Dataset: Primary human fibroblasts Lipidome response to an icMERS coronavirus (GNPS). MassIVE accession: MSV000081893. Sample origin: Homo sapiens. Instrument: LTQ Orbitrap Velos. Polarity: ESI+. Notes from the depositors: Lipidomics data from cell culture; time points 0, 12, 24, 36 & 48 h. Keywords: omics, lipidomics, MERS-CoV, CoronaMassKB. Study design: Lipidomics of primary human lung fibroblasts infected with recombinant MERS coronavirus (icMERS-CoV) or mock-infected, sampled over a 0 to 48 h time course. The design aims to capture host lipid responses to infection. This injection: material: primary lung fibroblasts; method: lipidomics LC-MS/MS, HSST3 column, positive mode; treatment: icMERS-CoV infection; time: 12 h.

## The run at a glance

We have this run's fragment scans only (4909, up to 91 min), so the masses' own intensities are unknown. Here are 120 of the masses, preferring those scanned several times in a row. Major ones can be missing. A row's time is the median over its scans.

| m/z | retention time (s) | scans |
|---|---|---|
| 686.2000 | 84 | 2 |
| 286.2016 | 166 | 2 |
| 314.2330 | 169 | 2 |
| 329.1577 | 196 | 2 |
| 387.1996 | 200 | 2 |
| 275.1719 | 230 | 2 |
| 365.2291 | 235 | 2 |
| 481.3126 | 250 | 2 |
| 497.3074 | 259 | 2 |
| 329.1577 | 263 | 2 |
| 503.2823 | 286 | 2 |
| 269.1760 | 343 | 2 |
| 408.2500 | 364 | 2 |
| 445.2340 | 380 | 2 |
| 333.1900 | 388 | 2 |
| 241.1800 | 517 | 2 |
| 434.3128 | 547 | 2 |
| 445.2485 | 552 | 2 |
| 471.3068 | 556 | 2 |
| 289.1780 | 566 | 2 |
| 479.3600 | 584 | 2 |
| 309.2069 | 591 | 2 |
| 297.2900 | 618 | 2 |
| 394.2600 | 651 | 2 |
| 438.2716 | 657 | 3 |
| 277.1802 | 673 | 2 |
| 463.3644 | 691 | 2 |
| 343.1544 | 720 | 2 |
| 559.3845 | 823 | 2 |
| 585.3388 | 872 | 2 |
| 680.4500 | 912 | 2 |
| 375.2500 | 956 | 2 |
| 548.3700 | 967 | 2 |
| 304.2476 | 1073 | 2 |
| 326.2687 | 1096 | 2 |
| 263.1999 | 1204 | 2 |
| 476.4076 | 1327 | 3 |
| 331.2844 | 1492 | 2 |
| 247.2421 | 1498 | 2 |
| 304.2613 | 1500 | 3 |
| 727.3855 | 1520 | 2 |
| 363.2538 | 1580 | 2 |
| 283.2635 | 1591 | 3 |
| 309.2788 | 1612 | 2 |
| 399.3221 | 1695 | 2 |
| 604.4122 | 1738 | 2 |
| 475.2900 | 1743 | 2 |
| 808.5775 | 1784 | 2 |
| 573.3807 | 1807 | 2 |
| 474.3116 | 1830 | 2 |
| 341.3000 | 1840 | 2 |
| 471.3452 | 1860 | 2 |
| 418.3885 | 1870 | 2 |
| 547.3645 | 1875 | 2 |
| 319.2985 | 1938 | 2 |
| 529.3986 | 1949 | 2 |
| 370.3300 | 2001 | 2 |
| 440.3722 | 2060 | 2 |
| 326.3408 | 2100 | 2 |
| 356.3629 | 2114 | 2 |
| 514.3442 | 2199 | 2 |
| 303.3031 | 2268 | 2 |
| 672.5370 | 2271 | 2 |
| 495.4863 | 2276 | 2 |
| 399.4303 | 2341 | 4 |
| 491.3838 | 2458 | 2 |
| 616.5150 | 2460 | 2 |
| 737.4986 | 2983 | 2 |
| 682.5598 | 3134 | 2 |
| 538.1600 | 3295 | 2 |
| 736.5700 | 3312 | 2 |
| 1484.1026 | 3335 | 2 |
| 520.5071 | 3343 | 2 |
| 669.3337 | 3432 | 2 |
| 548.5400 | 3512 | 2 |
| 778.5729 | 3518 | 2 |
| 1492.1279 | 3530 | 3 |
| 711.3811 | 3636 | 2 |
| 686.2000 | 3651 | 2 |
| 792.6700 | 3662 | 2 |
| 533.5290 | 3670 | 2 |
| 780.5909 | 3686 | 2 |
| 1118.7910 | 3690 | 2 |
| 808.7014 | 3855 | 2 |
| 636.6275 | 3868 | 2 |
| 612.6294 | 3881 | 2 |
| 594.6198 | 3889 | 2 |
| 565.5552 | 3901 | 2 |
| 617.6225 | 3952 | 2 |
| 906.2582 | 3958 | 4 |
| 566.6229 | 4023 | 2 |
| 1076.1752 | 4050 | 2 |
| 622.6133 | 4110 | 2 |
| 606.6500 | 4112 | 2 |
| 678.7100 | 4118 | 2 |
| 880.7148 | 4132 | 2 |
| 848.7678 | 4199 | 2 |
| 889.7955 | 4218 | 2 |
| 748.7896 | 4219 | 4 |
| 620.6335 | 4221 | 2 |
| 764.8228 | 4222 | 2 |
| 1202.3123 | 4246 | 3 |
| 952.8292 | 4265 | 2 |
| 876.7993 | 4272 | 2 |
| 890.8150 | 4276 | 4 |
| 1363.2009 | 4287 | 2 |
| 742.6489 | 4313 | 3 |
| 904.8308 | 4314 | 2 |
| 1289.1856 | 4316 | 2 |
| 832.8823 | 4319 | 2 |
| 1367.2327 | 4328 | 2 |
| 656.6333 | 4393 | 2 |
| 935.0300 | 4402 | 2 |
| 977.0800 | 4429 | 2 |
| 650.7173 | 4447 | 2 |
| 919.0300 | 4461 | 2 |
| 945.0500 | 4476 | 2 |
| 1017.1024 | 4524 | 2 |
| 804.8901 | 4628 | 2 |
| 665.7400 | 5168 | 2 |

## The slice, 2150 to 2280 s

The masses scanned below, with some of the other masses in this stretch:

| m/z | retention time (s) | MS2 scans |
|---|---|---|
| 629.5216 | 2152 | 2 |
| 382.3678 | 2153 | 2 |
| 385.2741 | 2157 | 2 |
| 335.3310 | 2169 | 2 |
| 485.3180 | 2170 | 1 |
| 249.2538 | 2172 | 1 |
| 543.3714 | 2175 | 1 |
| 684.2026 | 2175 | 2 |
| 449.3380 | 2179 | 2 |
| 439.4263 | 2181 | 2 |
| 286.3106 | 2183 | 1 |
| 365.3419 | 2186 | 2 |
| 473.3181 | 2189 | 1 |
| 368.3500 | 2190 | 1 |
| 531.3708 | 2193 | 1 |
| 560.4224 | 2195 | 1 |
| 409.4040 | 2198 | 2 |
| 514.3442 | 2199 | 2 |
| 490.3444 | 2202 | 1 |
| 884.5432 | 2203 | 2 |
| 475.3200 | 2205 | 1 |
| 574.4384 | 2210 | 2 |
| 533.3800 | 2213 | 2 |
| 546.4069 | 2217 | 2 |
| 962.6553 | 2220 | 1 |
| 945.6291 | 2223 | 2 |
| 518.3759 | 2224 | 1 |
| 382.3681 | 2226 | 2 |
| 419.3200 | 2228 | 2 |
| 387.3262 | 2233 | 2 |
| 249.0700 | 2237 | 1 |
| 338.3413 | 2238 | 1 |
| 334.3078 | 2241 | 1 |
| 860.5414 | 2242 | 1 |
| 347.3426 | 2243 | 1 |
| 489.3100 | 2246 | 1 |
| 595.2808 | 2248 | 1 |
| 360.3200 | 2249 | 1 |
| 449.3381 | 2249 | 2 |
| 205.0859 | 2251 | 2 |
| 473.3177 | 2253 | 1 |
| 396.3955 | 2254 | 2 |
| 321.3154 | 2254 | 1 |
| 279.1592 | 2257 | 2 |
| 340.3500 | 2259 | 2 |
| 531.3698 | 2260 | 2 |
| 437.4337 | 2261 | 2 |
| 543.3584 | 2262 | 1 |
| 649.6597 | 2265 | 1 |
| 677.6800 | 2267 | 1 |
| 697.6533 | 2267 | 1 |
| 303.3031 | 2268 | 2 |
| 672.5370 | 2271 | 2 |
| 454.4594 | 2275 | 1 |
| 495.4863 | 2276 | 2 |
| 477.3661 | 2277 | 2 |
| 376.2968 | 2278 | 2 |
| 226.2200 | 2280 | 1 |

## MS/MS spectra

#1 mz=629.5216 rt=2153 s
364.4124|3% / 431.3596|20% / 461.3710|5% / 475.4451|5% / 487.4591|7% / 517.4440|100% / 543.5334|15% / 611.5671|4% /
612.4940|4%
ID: Formula candidates: C34H69N4O6+ 0.41; C39H69N2O4+ 0.20.

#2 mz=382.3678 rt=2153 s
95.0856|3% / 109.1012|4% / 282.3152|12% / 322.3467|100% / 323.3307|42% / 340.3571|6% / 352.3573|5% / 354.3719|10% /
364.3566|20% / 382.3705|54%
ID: Ion C24H48NO2+, likely [M+H]+ of C24H47NO2; structure open. (p = 0.94).
Assigned peaks:
  282.3152: C19H40N+
  322.3467: C22H44N+
  323.3307: C22H43O+
  340.3571: C22H46NO+
  352.3573: C23H46NO+
  354.3719: C23H48NO+
  364.3566: C24H46NO+
  382.3705: C24H48NO2+ precursor

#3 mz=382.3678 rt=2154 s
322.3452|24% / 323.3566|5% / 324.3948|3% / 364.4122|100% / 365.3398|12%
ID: Tentative composition C24H48NO2+. Much of the strong signal is not assigned to this ion.

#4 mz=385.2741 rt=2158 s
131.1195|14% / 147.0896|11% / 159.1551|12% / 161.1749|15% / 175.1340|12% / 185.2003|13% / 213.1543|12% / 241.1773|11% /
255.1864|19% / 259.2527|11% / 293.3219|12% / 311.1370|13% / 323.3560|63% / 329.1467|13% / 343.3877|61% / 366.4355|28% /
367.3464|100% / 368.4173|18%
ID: Tentative composition C25H37O3+. A better scan would help confirm this.

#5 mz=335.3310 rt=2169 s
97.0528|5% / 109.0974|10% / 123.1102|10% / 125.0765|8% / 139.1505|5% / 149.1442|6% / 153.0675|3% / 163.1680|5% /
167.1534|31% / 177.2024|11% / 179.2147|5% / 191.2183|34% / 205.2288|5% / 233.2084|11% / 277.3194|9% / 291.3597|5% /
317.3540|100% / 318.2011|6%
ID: Ion formula C23H43O+; adduct and structure open. A better scan would help confirm this. Much of the strong signal is not assigned to this ion.

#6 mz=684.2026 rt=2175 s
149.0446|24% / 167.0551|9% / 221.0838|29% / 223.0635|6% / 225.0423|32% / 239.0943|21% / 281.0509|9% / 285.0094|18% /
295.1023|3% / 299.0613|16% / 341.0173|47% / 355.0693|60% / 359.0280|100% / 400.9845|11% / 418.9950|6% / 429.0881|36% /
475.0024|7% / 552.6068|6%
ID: Likely siloxane background ion. (p = 0.95)

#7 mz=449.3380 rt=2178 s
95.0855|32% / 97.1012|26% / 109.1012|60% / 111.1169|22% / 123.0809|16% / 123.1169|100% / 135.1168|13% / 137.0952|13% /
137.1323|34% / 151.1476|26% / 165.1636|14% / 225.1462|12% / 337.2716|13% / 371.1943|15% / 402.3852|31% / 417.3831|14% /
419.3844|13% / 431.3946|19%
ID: By mass alone: 137.1323 C10H17+, 135.1168 C10H15+, 123.1169 C9H15+, 111.1169 C8H15+, 109.1012 C8H13+, 97.1012 C7H13+, 95.0855 C7H11+. Formula candidates: C26H45N2O4+ 0.12.

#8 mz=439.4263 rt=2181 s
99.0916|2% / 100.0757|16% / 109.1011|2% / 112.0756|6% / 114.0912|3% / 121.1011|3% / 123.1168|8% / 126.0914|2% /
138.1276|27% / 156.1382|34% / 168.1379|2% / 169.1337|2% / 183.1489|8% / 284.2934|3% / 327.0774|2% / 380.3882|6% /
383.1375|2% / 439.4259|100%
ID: By mass alone: 138.1276 C9H16N+, 123.1168 C9H15+, 121.1011 C9H13+, 109.1011 C8H13+, 99.0916 C5H11N2+. Formula candidates: C27H55N2O2+ 0.17.

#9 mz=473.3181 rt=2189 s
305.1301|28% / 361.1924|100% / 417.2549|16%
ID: Ion C29H46O3P+, likely [M+H]+ of C29H45O3P; structure open. (p = 0.92). Likely class: Benzene and substituted derivatives.
Assigned peaks:
  305.1301: C17H22O3P+
  361.1924: C21H30O3P+
  417.2549: C25H38O3P+
Candidates for C29H45O3P [M+H]+, with the chance of each:
  CC(C)(C)c1ccc(OP(C)(=O)Oc2ccc(C(C)(C)C)cc2C(C)(C)C)c(C(C)(C)C)c1: 0.25
  bis(2,4-ditert-butylphenyl) methyl phosphite, COP(Oc1ccc(C(C)(C)C)cc1C(C)(C)C)Oc1ccc(C(C)(C)C)cc1C(C)(C)C: 0.14
  Cc1cc(C(C)(C)C)c(OP(O)Oc2ccc(C(C)(C)C)cc2C(C)(C)C)c(C(C)(C)C)c1: 0.11
  none of these: 0.50

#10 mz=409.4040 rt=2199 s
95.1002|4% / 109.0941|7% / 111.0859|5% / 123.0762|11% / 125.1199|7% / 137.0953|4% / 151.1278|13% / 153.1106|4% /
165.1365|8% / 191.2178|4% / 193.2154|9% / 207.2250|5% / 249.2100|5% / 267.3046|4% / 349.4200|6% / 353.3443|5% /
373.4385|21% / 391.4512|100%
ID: Ion formula C27H53O2+; adduct and structure open. A better scan would help confirm this. Much of the strong signal is not assigned to this ion.

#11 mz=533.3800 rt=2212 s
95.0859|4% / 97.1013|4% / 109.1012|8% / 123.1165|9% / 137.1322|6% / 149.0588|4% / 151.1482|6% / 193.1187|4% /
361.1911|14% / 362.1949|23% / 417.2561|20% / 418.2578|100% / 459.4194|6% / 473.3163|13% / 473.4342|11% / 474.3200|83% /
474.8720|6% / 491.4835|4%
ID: By mass alone: 151.1482 C11H19+, 109.1012 C8H13+. Formula candidates: C27H53N2O8+ 0.09.

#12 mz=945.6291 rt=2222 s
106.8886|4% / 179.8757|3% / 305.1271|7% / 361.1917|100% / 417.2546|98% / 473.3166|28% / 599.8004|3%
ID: Tentative composition C58H91O6P2+. (p = 0.65). Likely class: Benzene and substituted derivatives.
Assigned peaks:
  305.1271: C10H27O6P2+
Candidates for C29H45O3P [2M+H]+, with the chance of each:
  bis(2,4-ditert-butylphenyl) methyl phosphite, COP(Oc1ccc(C(C)(C)C)cc1C(C)(C)C)Oc1ccc(C(C)(C)C)cc1C(C)(C)C: 0.29
  CC(C)(C)c1ccc(OP(C)(=O)Oc2ccc(C(C)(C)C)cc2C(C)(C)C)c(C(C)(C)C)c1: 0.11
  none of these: 0.60

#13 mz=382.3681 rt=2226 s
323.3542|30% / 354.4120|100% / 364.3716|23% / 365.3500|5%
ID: Tentative composition C24H48NO2+. Much of the strong signal is not assigned to this ion.

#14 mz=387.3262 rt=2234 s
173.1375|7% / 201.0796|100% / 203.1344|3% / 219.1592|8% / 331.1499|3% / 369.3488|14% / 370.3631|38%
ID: Tentative composition C24H44NaO2+. This ion alone may not settle the call.

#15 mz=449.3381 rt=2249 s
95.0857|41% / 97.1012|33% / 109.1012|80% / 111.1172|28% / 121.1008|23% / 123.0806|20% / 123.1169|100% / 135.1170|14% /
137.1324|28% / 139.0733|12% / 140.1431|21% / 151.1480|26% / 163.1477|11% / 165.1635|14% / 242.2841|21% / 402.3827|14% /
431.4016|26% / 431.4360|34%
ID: By mass alone: 151.1480 C11H19+, 140.1431 C9H18N+, 137.1324 C10H17+, 135.1170 C10H15+, 123.1169 C9H15+, 111.1172 C8H15+, 109.1012 C8H13+, 97.1012 C7H13+, 95.0857 C7H11+. Formula candidates: C26H45N2O4+ 0.11.

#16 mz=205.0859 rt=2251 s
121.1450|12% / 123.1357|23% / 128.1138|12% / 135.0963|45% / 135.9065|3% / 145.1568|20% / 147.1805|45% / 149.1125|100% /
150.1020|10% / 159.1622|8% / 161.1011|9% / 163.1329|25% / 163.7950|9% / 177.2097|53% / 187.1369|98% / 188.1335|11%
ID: Ion formula C12H13O3+; adduct and structure open. A better scan would help confirm this. Much of the strong signal is not assigned to this ion.

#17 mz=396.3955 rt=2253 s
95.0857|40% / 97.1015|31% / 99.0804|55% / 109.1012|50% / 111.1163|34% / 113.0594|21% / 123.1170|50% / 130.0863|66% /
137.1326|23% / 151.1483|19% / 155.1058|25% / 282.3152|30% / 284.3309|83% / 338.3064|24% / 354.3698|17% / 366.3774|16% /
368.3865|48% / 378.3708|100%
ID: By mass alone: 151.1483 C11H19+, 137.1326 C10H17+, 123.1170 C9H15+, 111.1163 C8H15+, 109.1012 C8H13+, 97.1015 C7H13+, 95.0857 C7H11+.

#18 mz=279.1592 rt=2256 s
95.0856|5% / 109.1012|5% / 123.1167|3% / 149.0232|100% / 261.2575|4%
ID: Ion C16H23O4+, likely [M+H]+ of C16H22O4; structure open. (p = 0.96). Likely class: Benzene and substituted derivatives.
Assigned peaks:
  95.0856: C7H11+
  109.1012: C8H13+
  149.0232: C8H5O3+

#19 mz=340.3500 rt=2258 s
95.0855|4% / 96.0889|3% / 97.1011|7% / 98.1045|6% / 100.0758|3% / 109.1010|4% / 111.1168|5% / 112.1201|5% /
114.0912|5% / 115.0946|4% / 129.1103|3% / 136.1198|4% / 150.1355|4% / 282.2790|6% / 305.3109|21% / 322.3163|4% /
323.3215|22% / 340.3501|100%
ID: By mass alone: 111.1168 C8H15+, 109.1010 C8H13+, 97.1011 C7H13+, 95.0855 C7H11+.

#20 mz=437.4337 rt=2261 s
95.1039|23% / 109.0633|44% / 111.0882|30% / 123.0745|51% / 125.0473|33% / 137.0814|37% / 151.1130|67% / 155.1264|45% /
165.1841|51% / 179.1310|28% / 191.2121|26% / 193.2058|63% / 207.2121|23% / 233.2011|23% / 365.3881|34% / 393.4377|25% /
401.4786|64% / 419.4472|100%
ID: Ion formula C29H57O2+; adduct and structure open. A better scan would help confirm this. Much of the strong signal is not assigned to this ion.

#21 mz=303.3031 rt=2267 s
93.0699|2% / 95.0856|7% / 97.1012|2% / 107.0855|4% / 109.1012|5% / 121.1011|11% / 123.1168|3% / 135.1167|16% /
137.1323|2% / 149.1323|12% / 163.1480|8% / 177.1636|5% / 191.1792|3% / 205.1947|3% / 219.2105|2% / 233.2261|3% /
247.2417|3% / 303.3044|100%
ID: Tentative composition C22H39+. (p = 0.80).
Assigned peaks:
  93.0699: C7H9+
  95.0856: C7H11+
  97.1012: C7H13+
  107.0855: C8H11+
  109.1012: C8H13+
  121.1011: C9H13+
  123.1168: C9H15+
  135.1167: C10H15+
  137.1323: C10H17+
  149.1323: C11H17+
  163.1480: C12H19+
  177.1636: C13H21+
  191.1792: C14H23+
  205.1947: C15H25+
  219.2105: C16H27+
  233.2261: C17H29+
  247.2417: C18H31+
  303.3044: C22H39+ precursor

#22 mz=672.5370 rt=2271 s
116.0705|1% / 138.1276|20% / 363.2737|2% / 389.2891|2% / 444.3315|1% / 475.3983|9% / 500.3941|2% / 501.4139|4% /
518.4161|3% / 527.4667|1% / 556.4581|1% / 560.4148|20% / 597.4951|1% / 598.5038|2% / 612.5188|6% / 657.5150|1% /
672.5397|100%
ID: Likely inorganic or metal-containing ion. A better scan would help confirm this. (p = 0.68)

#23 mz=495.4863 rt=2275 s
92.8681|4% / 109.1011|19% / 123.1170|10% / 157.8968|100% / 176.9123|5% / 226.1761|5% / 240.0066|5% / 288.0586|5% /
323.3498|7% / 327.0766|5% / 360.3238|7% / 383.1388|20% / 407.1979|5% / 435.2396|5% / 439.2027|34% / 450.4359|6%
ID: Ion formula C31H63N2O2+; adduct and structure open. A better scan would help confirm this.

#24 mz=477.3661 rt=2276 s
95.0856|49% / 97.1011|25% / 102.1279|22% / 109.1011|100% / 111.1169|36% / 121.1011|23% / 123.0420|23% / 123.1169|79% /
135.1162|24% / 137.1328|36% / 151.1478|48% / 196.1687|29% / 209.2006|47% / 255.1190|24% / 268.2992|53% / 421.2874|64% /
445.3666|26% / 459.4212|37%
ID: By mass alone: 137.1328 C10H17+, 123.1169 C9H15+, 121.1011 C9H13+, 111.1169 C8H15+, 109.1011 C8H13+, 102.1279 C6H16N+, 97.1011 C7H13+, 95.0856 C7H11+.

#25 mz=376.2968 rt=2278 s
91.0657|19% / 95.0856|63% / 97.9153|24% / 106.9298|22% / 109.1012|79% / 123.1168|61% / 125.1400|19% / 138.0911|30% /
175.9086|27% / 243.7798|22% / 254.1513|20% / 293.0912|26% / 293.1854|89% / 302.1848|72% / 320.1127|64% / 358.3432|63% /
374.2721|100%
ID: By mass alone: 123.1168 C9H15+, 109.1012 C8H13+, 95.0856 C7H11+.

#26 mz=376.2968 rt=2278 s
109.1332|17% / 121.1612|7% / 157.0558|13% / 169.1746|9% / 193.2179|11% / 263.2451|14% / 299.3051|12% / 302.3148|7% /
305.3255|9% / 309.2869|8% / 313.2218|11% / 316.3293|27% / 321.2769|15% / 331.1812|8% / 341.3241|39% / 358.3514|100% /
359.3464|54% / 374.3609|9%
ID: Tentative composition C22H43KNO+. This ion alone may not settle the call.

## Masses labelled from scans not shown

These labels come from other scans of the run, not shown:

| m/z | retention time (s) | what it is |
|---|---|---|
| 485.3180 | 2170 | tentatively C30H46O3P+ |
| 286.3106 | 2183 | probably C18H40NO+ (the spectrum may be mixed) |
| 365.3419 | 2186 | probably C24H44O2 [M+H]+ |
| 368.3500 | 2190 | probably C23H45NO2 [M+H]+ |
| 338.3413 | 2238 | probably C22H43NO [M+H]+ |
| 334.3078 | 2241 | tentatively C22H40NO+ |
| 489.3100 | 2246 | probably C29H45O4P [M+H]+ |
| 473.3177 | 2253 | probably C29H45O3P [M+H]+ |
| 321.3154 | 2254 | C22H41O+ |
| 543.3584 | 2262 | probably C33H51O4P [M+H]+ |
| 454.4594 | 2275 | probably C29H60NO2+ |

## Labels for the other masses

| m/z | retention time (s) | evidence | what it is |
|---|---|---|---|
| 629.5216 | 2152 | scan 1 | unknown |
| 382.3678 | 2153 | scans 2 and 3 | probably C24H47NO2 [M+H]+ |
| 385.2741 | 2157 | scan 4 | tentatively C25H37O3+ |
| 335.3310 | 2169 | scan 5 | probably C23H43O+ (the spectrum may be mixed) |
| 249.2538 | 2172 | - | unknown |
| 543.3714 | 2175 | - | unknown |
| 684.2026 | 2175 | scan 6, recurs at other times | probably a siloxane background ion (perhaps background, or a peak's tail) |
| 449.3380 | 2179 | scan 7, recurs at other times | unknown (perhaps background, or a peak's tail) |
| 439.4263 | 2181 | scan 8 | unknown |
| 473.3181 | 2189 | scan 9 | probably C29H45O3P [M+H]+ |
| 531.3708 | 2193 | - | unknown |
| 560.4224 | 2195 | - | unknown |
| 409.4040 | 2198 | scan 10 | probably C27H53O2+ (the spectrum may be mixed) |
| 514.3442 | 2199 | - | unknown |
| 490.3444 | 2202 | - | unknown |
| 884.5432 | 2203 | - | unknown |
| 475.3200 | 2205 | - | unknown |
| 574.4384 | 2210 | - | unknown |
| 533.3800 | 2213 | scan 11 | unknown |
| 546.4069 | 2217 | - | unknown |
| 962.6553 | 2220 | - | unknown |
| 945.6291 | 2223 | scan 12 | tentatively C58H91O6P2+ |
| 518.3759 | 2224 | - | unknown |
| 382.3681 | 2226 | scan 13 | tentatively C24H48NO2+ (the spectrum may be mixed) |
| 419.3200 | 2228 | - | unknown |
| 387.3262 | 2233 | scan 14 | tentatively C24H44NaO2+ |
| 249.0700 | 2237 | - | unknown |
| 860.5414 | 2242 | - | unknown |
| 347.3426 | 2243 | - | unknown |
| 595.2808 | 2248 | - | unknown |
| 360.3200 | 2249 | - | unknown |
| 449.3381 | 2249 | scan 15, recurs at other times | unknown (perhaps background, or a peak's tail) |
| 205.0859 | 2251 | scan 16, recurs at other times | probably C12H13O3+ (the spectrum may be mixed) (perhaps background, or a peak's tail) |
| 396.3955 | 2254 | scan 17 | unknown |
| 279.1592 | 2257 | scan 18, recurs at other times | probably C16H22O4 [M+H]+ (perhaps background, or a peak's tail) |
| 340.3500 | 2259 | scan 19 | unknown |
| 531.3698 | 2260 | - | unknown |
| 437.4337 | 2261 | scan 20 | probably C29H57O2+ (the spectrum may be mixed) |
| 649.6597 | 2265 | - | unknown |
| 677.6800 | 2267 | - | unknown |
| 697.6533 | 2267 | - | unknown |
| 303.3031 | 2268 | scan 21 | tentatively C22H39+ |
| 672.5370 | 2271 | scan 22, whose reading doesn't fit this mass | unknown |
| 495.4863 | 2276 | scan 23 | probably C31H63N2O2+ |
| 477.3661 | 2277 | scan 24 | unknown |
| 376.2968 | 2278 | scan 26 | tentatively C22H43KNO+ |
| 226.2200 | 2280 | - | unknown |